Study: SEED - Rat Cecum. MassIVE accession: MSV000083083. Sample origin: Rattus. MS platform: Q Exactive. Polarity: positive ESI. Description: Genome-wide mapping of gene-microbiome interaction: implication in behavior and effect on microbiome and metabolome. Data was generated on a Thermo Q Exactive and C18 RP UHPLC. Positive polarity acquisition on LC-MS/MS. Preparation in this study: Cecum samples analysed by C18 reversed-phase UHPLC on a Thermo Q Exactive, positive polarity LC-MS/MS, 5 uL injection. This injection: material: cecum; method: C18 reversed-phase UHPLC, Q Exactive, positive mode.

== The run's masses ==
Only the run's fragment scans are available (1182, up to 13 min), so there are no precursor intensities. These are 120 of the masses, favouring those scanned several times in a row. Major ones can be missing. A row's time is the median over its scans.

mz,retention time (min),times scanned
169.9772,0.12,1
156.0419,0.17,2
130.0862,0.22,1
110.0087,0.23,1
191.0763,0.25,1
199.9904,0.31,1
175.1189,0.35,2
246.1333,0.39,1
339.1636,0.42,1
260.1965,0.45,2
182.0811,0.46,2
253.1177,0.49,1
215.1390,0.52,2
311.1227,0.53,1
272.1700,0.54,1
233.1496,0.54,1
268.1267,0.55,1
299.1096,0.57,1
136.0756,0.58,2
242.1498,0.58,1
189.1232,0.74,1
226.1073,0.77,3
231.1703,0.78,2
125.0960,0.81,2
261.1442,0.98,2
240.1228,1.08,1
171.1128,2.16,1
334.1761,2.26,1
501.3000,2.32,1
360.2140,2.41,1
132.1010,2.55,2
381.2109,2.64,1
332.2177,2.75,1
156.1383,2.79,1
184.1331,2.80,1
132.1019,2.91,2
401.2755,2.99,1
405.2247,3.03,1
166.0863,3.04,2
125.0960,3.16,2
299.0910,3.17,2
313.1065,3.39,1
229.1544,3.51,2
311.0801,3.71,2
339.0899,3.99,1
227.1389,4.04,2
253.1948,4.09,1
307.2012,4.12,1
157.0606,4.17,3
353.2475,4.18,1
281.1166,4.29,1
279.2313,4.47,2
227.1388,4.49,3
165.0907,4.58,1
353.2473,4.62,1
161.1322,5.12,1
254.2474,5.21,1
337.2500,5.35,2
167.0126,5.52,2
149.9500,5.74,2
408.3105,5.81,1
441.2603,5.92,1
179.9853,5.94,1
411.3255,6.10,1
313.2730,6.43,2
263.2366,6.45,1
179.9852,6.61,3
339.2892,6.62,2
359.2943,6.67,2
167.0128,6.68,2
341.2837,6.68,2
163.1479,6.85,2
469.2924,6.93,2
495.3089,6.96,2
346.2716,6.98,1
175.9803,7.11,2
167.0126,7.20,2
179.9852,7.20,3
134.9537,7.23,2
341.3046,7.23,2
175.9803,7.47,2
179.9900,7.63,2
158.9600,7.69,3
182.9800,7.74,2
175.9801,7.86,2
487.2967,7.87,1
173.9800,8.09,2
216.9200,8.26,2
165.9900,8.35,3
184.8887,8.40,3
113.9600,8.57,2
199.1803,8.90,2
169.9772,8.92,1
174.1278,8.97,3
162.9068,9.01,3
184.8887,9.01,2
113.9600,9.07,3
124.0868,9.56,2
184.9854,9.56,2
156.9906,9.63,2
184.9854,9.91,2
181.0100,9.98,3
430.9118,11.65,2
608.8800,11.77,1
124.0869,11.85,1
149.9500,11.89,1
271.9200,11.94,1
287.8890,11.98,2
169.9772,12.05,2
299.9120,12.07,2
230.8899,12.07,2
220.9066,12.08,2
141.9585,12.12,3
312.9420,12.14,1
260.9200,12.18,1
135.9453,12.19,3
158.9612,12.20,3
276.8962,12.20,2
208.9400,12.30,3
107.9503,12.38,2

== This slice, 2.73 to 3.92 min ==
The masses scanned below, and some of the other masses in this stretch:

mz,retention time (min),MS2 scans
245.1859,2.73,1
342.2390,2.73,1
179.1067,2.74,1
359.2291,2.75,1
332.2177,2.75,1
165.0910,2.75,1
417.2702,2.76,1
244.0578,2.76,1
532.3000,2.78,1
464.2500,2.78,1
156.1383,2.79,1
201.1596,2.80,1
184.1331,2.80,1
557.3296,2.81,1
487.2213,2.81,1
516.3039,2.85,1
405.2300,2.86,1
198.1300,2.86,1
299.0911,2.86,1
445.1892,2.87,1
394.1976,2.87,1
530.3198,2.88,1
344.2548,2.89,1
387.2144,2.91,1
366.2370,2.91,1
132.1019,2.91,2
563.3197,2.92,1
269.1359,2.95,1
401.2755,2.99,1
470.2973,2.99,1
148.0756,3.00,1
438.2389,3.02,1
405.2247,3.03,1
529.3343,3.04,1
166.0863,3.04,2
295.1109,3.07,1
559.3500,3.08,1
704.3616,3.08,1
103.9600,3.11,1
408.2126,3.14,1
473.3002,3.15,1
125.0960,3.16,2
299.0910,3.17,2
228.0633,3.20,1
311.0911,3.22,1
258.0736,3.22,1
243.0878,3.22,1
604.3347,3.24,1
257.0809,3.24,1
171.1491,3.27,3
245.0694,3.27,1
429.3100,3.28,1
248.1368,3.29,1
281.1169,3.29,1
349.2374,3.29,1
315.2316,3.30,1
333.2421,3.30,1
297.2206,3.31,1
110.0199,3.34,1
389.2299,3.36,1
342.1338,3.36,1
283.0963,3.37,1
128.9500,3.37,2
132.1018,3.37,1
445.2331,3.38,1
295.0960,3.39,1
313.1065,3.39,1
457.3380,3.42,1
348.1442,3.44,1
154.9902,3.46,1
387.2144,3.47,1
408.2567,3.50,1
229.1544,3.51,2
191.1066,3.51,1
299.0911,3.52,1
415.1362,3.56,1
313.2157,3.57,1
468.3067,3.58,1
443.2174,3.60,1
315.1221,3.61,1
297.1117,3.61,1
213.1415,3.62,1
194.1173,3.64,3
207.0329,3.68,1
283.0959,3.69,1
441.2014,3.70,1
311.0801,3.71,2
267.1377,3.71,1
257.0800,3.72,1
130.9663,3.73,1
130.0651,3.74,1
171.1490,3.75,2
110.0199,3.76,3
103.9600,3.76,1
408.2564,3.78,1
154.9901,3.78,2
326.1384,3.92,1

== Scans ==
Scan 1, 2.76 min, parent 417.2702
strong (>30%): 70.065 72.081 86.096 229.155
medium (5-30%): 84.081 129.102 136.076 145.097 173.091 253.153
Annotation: C19H37N4O6+; most likely C19H36N4O6 as [M+H]+. No structure assigned. Likely class: Polypeptides.
Structure candidates for C19H36N4O6 [M+H]+, most likely first: CCC(C)C(NC(=O)C(CC(C)C)NC(=O)C(NC(=O)C(C)N)C(C)O)C(=O)O (in silico), p=0.07; CCC(C)C(NC(=O)C(NC(=O)C(C)N)C(C)O)C(=O)NC(CC(C)C)C(=O)O (in silico), p=0.04; CCC(C)C(NC(=O)C(NC(=O)C(NC(=O)C(C)N)C(C)O)C(C)CC)C(=O)O (in silico), p=0.03; other, p=0.86

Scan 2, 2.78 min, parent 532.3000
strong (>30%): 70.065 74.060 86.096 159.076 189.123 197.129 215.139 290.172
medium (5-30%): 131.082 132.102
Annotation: C23H42N5O9+; most likely C23H41N5O9 as [M+H]+. No structure assigned.

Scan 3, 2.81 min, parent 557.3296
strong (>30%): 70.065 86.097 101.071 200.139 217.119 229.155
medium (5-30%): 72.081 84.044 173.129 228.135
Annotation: Low-mass fragments fit 173.129 C8H17N2O2+, 101.071 C4H9N2O+, 86.097 C5H12N+, 84.044 C4H6NO+, 70.065 C4H8N+. Possible markers: 86.097 (leucine or isoleucine immonium), 84.044 (glutamate or glutamine fragment), 70.065 (proline immonium).

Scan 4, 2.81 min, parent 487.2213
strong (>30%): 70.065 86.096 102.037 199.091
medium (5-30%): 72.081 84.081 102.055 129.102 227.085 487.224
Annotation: Low-mass fragments fit 129.102 C6H13N2O+, 102.055 C4H8NO2+, 86.096 C5H12N+, 72.081 C4H10N+, 70.065 C4H8N+. Possible markers: 86.096 (leucine or isoleucine immonium), 70.065 (proline immonium).

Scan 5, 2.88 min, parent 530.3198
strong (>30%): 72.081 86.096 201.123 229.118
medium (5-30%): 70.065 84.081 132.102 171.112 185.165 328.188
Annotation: C24H44N5O8+; most likely C24H43N5O8 as [M+H]+. No structure assigned. Likely class: Carboxylic acids and derivatives.

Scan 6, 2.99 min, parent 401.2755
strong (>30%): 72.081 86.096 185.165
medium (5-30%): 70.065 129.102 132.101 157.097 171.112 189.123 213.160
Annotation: C19H37N4O5+; most likely C19H36N4O5 as [M+H]+. No structure assigned. Likely class: Polypeptides.

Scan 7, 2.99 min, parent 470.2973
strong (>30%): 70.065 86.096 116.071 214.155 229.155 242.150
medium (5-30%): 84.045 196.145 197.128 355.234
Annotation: C22H40N5O6+; most likely C22H39N5O6 as [M+H]+. No structure assigned.
Structure candidates for C22H39N5O6 [M+H]+, most likely first: Gln-Leu-Leu-Pro, CC(C)CC(NC(=O)C(N)CCC(N)=O)C(=O)NC(CC(C)C)C(=O)N1CCCC1C(=O)O, p=0.08; CCC(C)C(NC(=O)C(N)CCC(N)=O)C(=O)NC(CC(C)C)C(=O)N1CCCC1C(=O)O (in silico), p=0.05; other, p=0.87

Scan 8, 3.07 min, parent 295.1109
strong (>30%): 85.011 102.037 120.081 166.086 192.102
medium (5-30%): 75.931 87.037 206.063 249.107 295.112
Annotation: C14H19N2O3S+; most likely C14H18N2O3S as [M+H]+. No structure assigned. Likely class: Carboxylic acids and derivatives.
Structure candidates for C14H18N2O3S [M+H]+, most likely first: CC1NC(C(=O)NC(Cc2ccccc2)C(=O)O)CS1, p=0.20; other, p=0.80

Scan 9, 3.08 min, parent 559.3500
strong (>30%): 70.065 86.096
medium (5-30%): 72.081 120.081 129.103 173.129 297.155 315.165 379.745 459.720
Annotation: Low-mass fragments fit 129.103 C6H13N2O+, 120.081 C8H10N+, 86.096 C5H12N+, 72.081 C4H10N+, 70.065 C4H8N+. Possible markers: 86.096 (leucine or isoleucine immonium), 70.065 (proline immonium).

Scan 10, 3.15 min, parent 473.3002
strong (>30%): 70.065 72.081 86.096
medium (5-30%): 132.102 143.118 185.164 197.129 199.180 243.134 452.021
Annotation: Low-mass fragments fit 143.118 C7H15N2O+, 132.102 C6H14NO2+, 86.096 C5H12N+, 72.081 C4H10N+, 70.065 C4H8N+. Possible markers: 86.096 (leucine or isoleucine immonium), 70.065 (proline immonium).

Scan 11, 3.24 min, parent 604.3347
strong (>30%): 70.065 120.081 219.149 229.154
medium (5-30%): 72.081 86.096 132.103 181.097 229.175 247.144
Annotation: C30H46N5O8+; most likely C30H45N5O8 as [M+H]+. No structure assigned. Likely class: Polypeptides.

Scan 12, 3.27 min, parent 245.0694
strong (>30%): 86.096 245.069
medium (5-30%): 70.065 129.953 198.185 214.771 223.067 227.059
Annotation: Reads as metal adduct ion. A better scan would help confirm this.

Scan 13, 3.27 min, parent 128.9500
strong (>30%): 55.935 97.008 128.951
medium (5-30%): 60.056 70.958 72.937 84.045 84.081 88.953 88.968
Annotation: Reads as inorganic or metal-containing ion.

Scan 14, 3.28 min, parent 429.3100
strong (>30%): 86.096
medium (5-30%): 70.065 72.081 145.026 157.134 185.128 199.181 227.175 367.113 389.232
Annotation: Low-mass fragments fit 157.134 C8H17N2O+, 86.096 C5H12N+, 72.081 C4H10N+, 70.065 C4H8N+. Possible markers: 86.096 (leucine or isoleucine immonium). Formula candidates: C26H41N2O3+, score 0.36.

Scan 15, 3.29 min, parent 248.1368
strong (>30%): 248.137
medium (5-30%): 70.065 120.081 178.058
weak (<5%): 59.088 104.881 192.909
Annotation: Low-mass fragments fit 120.081 C8H10N+, 70.065 C4H8N+. Possible markers: 120.081 (phenylalanine immonium), 70.065 (proline immonium).

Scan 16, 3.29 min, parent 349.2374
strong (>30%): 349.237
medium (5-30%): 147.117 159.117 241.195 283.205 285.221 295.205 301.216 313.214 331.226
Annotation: Mass differences fit H2O to 331.226, 3 H2O to 295.205, CH2O2 + H2O to 285.221. [M+H]+ of C21H32O4; best candidate, uncertain: Alfadolone, CC12CC(=O)C3C(CCC4CC(O)CCC43C)C1CCC2C(=O)CO. Likely class: Steroids and steroid derivatives.
Structure candidates for C21H32O4 [M+H]+, most likely first: Alfadolone, CC12CC(=O)C3C(CCC4CC(O)CCC43C)C1CCC2C(=O)CO, p=0.61; CC(=O)C1(O)CCC2C3CCC4CC(O)CCC4(C)C3C(=O)CC21C, p=0.07; CC12CCCCC1CCC1C2C2CC3(C(O)O2)C(C(=O)CO)CCC13, p=0.05; CC12CCC(O)CC1CCC1C2C(=O)CC2(C)C1CCC(=O)C2(C)O, p=0.04; other, p=0.23

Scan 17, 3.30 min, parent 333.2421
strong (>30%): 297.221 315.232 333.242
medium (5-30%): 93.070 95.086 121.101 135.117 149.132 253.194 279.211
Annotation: Mass differences fit H2O to 315.232, 2 H2O to 297.221, 3 H2O to 279.211. Low-mass fragments fit 149.132 C11H17+, 135.117 C10H15+, 121.101 C9H13+, 95.086 C7H11+, 93.070 C7H9+.

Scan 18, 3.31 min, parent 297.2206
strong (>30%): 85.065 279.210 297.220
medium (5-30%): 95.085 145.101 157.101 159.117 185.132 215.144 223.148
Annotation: Mass differences fit H2O to 279.210. Low-mass fragments fit 159.117 C12H15+, 157.101 C12H13+, 145.101 C11H13+, 95.085 C7H11+, 85.065 C5H9O+.

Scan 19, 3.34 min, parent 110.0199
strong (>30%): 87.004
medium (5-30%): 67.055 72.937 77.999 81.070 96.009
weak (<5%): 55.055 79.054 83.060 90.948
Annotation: Reads as inorganic or metal-containing ion. A better scan would help confirm this.

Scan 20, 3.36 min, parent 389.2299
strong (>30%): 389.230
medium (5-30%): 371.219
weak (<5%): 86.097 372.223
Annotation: Mass differences fit H2O to 371.219. [M+Na]+ of C21H34O5; best candidate, uncertain: Arbaprostil, CCCCCC(C)(O)C=CC1C(O)CC(=O)C1CC=CCCCC(=O)O. Likely class: Fatty Acyls.
Structure candidates for C21H34O5 [M+Na]+, most likely first: Arbaprostil, CCCCCC(C)(O)C=CC1C(O)CC(=O)C1CC=CCCCC(=O)O, p=0.68; Prostaglandin E2 methyl ester, CCCCCC(O)C=CC1C(O)CC(=O)C1CC=CCCCC(=O)OC, p=0.04; other, p=0.28

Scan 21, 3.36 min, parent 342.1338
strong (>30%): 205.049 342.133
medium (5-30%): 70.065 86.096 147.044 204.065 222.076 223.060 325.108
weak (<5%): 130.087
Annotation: Ion formula C19H20NO5+; adduct and structure open. Likely class: Flavonoids.

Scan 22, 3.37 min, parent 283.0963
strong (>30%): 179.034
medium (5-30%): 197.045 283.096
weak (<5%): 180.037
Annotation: C17H15O4+; most likely C17H14O4 as [M+H]+. No structure assigned.

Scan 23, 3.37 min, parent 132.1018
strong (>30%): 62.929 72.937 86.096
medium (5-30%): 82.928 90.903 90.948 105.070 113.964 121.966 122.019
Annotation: Mass differences fit CH2O2 to 86.096. C6H14NO2+; most likely C6H13NO2 as [M+H]+. No structure assigned. Much of the strong signal is not assigned to this ion.

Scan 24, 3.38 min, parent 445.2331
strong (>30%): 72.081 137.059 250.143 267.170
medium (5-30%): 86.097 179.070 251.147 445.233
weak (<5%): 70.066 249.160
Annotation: [M+H]+ of C24H32N2O6; best candidate, uncertain: JBIR-94, COc1cc(CCC(=O)NCCCCNC(=O)CCc2ccc(O)c(OC)c2)ccc1O. Likely class: Phenols.
Structure candidates for C24H32N2O6 [M+H]+, most likely first: JBIR-94, COc1cc(CCC(=O)NCCCCNC(=O)CCc2ccc(O)c(OC)c2)ccc1O, p=0.70; other, p=0.30

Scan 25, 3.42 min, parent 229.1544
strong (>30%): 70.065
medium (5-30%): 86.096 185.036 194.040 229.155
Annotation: C11H21N2O3+; most likely C11H20N2O3 as [M+H]+. No structure assigned. Likely class: Carboxylic acids and derivatives.
Structure candidates for C11H20N2O3 [M+H]+, most likely first: Pro-ile, CCC(C)C(NC(=O)C1CCCN1)C(=O)O, p=0.35; other, p=0.65

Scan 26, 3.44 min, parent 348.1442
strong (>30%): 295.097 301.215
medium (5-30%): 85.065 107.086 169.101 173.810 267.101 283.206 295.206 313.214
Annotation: C18H22NO6+; most likely C18H18O6 as [M+NH4]+. No structure assigned. A better scan would help confirm this.
Structure candidates for C18H18O6 [M+NH4]+, most likely first: O=C(O)CCc1ccc(O)c(-c2cc(CCC(=O)O)ccc2O)c1, p=0.19; 2,2-bis(3-hydroxyphenyl)hexanedioic acid, O=C(O)CCCC(C(=O)O)(c1cccc(O)c1)c1cccc(O)c1, p=0.04; other, p=0.77

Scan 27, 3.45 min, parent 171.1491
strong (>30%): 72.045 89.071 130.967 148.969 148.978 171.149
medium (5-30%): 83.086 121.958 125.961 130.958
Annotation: C9H19N2O+; most likely C9H18N2O as [M+H]+. No structure assigned.

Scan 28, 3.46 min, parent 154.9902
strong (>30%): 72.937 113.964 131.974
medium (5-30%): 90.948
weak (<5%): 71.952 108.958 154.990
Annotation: Reads as inorganic or metal-containing ion.

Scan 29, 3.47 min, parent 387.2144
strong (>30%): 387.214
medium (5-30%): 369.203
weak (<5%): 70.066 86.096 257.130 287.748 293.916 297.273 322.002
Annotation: Low-mass fragments fit 86.096 C5H12N+, 70.066 C4H8N+. Possible markers: 86.096 (leucine or isoleucine immonium), 70.066 (proline immonium).

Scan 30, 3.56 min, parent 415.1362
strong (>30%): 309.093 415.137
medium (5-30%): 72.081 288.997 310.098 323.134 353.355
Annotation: C20H24NaO8+; most likely C20H24O8 as [M+Na]+. No structure assigned.

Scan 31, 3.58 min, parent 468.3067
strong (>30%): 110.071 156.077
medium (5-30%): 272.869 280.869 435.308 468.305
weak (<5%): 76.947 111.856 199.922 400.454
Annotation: Ion formula probably C24H42N3O6+. Likely class: Carboxylic acids and derivatives.
Structure candidates for C24H41N3O6 [M+H]+, most likely first: CCCCCCCCC1OOC(CCCCCCCC(=O)NC(Cc2cnc[nH]2)C(=O)O)O1 (in silico), p=0.11; other, p=0.89

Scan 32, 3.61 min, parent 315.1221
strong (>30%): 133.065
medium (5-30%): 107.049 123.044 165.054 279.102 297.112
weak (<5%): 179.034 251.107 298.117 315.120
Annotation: Mass differences fit H2O to 297.112. C18H19O5+; most likely C18H18O5 as [M+H]+. No structure assigned. Likely class: Furanoid lignans.
Structure candidates for C18H18O5 [M+H]+, most likely first: 5-Hydroxyenterolactone, O=C1OCC(Cc2cccc(O)c2)C1Cc1cc(O)cc(O)c1, p=0.26; 4'-Hydroxyenterolactone, O=C1OCC(Cc2ccc(O)c(O)c2)C1Cc1cccc(O)c1, p=0.10; 4-Hydroxyenterolactone, O=C1OCC(Cc2cccc(O)c2)C1Cc1ccc(O)c(O)c1, p=0.08; 6'-Hydroxyenterolactone, O=C1OCC(Cc2cc(O)ccc2O)C1Cc1cccc(O)c1, p=0.04; 6-Hydroxyenterolactone, O=C1OCC(Cc2cccc(O)c2)C1Cc1cc(O)ccc1O, p=0.04; other, p=0.48

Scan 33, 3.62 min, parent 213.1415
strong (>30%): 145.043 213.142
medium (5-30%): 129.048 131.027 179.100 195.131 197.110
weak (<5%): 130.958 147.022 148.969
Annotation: Reads as inorganic or metal-containing ion. A better scan would help confirm this.

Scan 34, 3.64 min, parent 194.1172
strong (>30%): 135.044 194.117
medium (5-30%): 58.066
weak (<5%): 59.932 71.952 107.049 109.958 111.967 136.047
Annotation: Mass differences fit C3H9N to 135.044. [M]+ of C11H16NO2; best candidate, uncertain: (4-carboxyphenyl)methyl-trimethylazanium, C[N+](C)(C)Cc1ccc(C(=O)O)cc1.
Structure candidates for C11H16NO2 [M]+, most likely first: (4-carboxyphenyl)methyl-trimethylazanium, C[N+](C)(C)Cc1ccc(C(=O)O)cc1, p=0.58; (3-carboxyphenyl)methyl-trimethylazanium, C[N+](C)(C)Cc1cccc(C(=O)O)c1, p=0.06; other, p=0.36

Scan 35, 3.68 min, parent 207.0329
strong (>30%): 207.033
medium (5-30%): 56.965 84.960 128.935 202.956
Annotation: Reads as inorganic or metal-containing ion.

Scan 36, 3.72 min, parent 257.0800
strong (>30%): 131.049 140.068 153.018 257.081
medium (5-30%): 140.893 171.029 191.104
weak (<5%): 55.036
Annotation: C15H13O4+; most likely C15H12O4 as [M+H]+. No structure assigned. A better scan would help confirm this.
Structure candidates for C15H12O4 [M+H]+, most likely first: O=C1CC(=C2C=CCC=C2)Oc2cc(O)cc(O)c21 (in silico), p=0.10; O=C1C=C(O)CC(=O)C1=C(O)C=Cc1ccccc1 (in silico), p=0.06; other, p=0.84

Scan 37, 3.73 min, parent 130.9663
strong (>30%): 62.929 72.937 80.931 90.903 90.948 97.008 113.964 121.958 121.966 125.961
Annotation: Reads as inorganic or metal-containing ion.

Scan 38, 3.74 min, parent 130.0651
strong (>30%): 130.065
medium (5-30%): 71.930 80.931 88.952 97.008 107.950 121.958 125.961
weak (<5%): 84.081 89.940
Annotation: Ion formula C9H8N+; adduct and structure open. Another ion of the same compound would help confirm this.

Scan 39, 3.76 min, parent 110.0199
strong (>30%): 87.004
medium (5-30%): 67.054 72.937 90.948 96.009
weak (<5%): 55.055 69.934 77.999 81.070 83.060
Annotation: Reads as inorganic or metal-containing ion. A better scan would help confirm this.

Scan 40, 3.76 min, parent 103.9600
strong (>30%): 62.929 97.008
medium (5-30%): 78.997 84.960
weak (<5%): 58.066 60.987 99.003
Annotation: Reads as inorganic or metal-containing ion.

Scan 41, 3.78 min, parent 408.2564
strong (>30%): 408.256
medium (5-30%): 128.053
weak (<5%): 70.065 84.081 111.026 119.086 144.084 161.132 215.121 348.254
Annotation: Low-mass fragments fit 161.132 C12H17+, 119.086 C9H11+, 84.081 C5H10N+, 70.065 C4H8N+. Possible markers: 84.081 (lysine or pipecolate immonium). Formula candidates: C23H38NO3S+, score 0.86. Top candidate: [M+H]+ of C23H37NO3S.

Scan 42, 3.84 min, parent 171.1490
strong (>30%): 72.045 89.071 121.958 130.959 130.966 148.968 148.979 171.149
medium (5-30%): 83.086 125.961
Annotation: C9H19N2O+; most likely C9H18N2O as [M+H]+. No structure assigned.

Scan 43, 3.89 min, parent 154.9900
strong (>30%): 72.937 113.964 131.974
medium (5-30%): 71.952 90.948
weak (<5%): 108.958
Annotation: Reads as inorganic or metal-containing ion.

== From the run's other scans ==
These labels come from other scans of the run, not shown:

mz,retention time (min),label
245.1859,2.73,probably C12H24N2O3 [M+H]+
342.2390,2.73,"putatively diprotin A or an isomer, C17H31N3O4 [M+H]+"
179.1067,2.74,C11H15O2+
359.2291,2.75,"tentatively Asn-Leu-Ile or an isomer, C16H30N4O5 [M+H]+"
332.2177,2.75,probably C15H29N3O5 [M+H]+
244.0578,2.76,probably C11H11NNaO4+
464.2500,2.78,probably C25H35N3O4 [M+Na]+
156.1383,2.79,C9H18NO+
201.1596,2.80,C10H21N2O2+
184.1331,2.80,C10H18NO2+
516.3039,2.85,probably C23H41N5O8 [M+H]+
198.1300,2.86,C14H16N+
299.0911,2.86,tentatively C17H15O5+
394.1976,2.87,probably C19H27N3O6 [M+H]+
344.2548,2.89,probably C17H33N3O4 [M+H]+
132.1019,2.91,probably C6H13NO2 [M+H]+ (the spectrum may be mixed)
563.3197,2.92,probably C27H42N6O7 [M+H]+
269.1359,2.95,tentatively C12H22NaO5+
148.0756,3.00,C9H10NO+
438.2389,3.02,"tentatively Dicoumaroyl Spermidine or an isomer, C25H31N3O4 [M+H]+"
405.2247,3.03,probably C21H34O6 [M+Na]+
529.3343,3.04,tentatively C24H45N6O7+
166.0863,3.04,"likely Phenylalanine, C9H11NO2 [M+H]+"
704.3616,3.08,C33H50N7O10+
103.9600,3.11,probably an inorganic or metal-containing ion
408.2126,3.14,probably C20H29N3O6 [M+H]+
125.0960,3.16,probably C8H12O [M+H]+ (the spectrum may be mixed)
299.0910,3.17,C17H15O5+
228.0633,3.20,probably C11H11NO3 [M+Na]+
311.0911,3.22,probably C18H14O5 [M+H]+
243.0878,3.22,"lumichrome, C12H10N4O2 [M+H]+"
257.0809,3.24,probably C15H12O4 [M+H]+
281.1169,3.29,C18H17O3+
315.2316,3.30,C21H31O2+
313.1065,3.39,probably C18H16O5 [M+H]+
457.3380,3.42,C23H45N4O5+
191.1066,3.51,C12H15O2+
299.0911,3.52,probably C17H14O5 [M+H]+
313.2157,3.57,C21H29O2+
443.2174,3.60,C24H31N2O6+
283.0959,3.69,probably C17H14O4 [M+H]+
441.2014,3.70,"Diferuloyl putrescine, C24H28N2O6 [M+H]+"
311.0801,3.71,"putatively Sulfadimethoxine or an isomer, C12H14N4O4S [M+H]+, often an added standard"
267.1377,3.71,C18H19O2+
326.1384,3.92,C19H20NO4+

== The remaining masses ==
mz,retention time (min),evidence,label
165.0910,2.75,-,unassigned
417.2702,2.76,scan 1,probably C19H36N4O6 [M+H]+
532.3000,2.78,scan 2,probably C23H41N5O9 [M+H]+
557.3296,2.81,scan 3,unassigned
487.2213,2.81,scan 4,unassigned
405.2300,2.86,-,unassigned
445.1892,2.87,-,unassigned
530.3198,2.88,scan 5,probably C24H43N5O8 [M+H]+
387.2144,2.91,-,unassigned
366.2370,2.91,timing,probably [M+Na]+ of the molecule that gives 344.2548 (C17H33N3O4)
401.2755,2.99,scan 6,probably C19H36N4O5 [M+H]+
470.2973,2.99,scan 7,probably C22H39N5O6 [M+H]+
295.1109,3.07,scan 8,probably C14H18N2O3S [M+H]+
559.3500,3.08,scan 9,unassigned
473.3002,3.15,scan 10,unassigned
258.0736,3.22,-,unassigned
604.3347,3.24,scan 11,probably C30H45N5O8 [M+H]+
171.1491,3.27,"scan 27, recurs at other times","probably C9H18N2O [M+H]+ (perhaps background, or a peak's tail)"
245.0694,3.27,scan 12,probably a metal adduct ion
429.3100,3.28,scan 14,unassigned
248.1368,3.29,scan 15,unassigned
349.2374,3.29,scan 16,"tentatively Alfadolone, C21H32O4 [M+H]+"
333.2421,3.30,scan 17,unassigned
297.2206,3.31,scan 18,unassigned
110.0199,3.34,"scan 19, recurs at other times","probably an inorganic or metal-containing ion (perhaps background, or a peak's tail)"
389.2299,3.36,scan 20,"tentatively Arbaprostil, C21H34O5 [M+Na]+"
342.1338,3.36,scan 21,C19H20NO5+
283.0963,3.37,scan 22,probably C17H14O4 [M+H]+
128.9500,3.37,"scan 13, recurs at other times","probably an inorganic or metal-containing ion (perhaps background, or a peak's tail)"
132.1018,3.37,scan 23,probably C6H13NO2 [M+H]+ (the spectrum may be mixed)
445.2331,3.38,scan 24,"tentatively JBIR-94, C24H32N2O6 [M+H]+"
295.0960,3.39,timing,probably [M+H-H2O]+ of the molecule that gives 313.1065 (C18H16O5)
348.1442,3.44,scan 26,probably C18H18O6 [M+NH4]+
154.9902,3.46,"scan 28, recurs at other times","probably an inorganic or metal-containing ion (perhaps background, or a peak's tail)"
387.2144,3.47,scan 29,unassigned
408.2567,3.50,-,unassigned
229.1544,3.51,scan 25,probably C11H20N2O3 [M+H]+
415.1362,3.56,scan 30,probably C20H24O8 [M+Na]+
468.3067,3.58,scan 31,tentatively C24H42N3O6+
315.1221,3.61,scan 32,probably C18H18O5 [M+H]+
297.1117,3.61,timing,probably [M+H-H2O]+ of the molecule that gives 315.1221 (C18H18O5)
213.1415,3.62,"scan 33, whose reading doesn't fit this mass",unassigned
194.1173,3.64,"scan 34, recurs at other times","tentatively (4-carboxyphenyl)methyl-trimethylazanium, C11H16NO2 [M]+, usually a lab contaminant (perhaps background, or a peak's tail)"
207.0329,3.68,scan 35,probably an inorganic or metal-containing ion
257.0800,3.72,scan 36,probably C15H12O4 [M+H]+
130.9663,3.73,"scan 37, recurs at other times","probably an inorganic or metal-containing ion (perhaps background, or a peak's tail)"
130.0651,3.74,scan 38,probably C9H8N+
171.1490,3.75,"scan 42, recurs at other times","probably C9H18N2O [M+H]+ (perhaps background, or a peak's tail)"
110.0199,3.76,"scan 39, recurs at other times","probably an inorganic or metal-containing ion (perhaps background, or a peak's tail)"
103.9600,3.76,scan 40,probably an inorganic or metal-containing ion
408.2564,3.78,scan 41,unassigned
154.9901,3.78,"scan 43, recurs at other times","probably an inorganic or metal-containing ion (perhaps background, or a peak's tail)"

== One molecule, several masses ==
- At 2.89 min, 2 masses probably come from one molecule, C17H33N3O4: 344.2548 [M+H]+ and 366.2370 [M+Na]+.
- At 3.39 min, 2 masses probably come from one molecule, C18H16O5: 313.1065 [M+H]+ and 295.0960 [M+H-H2O]+.
- At 3.61 min, 2 masses probably come from one molecule, C18H18O5: 315.1221 [M+H]+ and 297.1117 [M+H-H2O]+.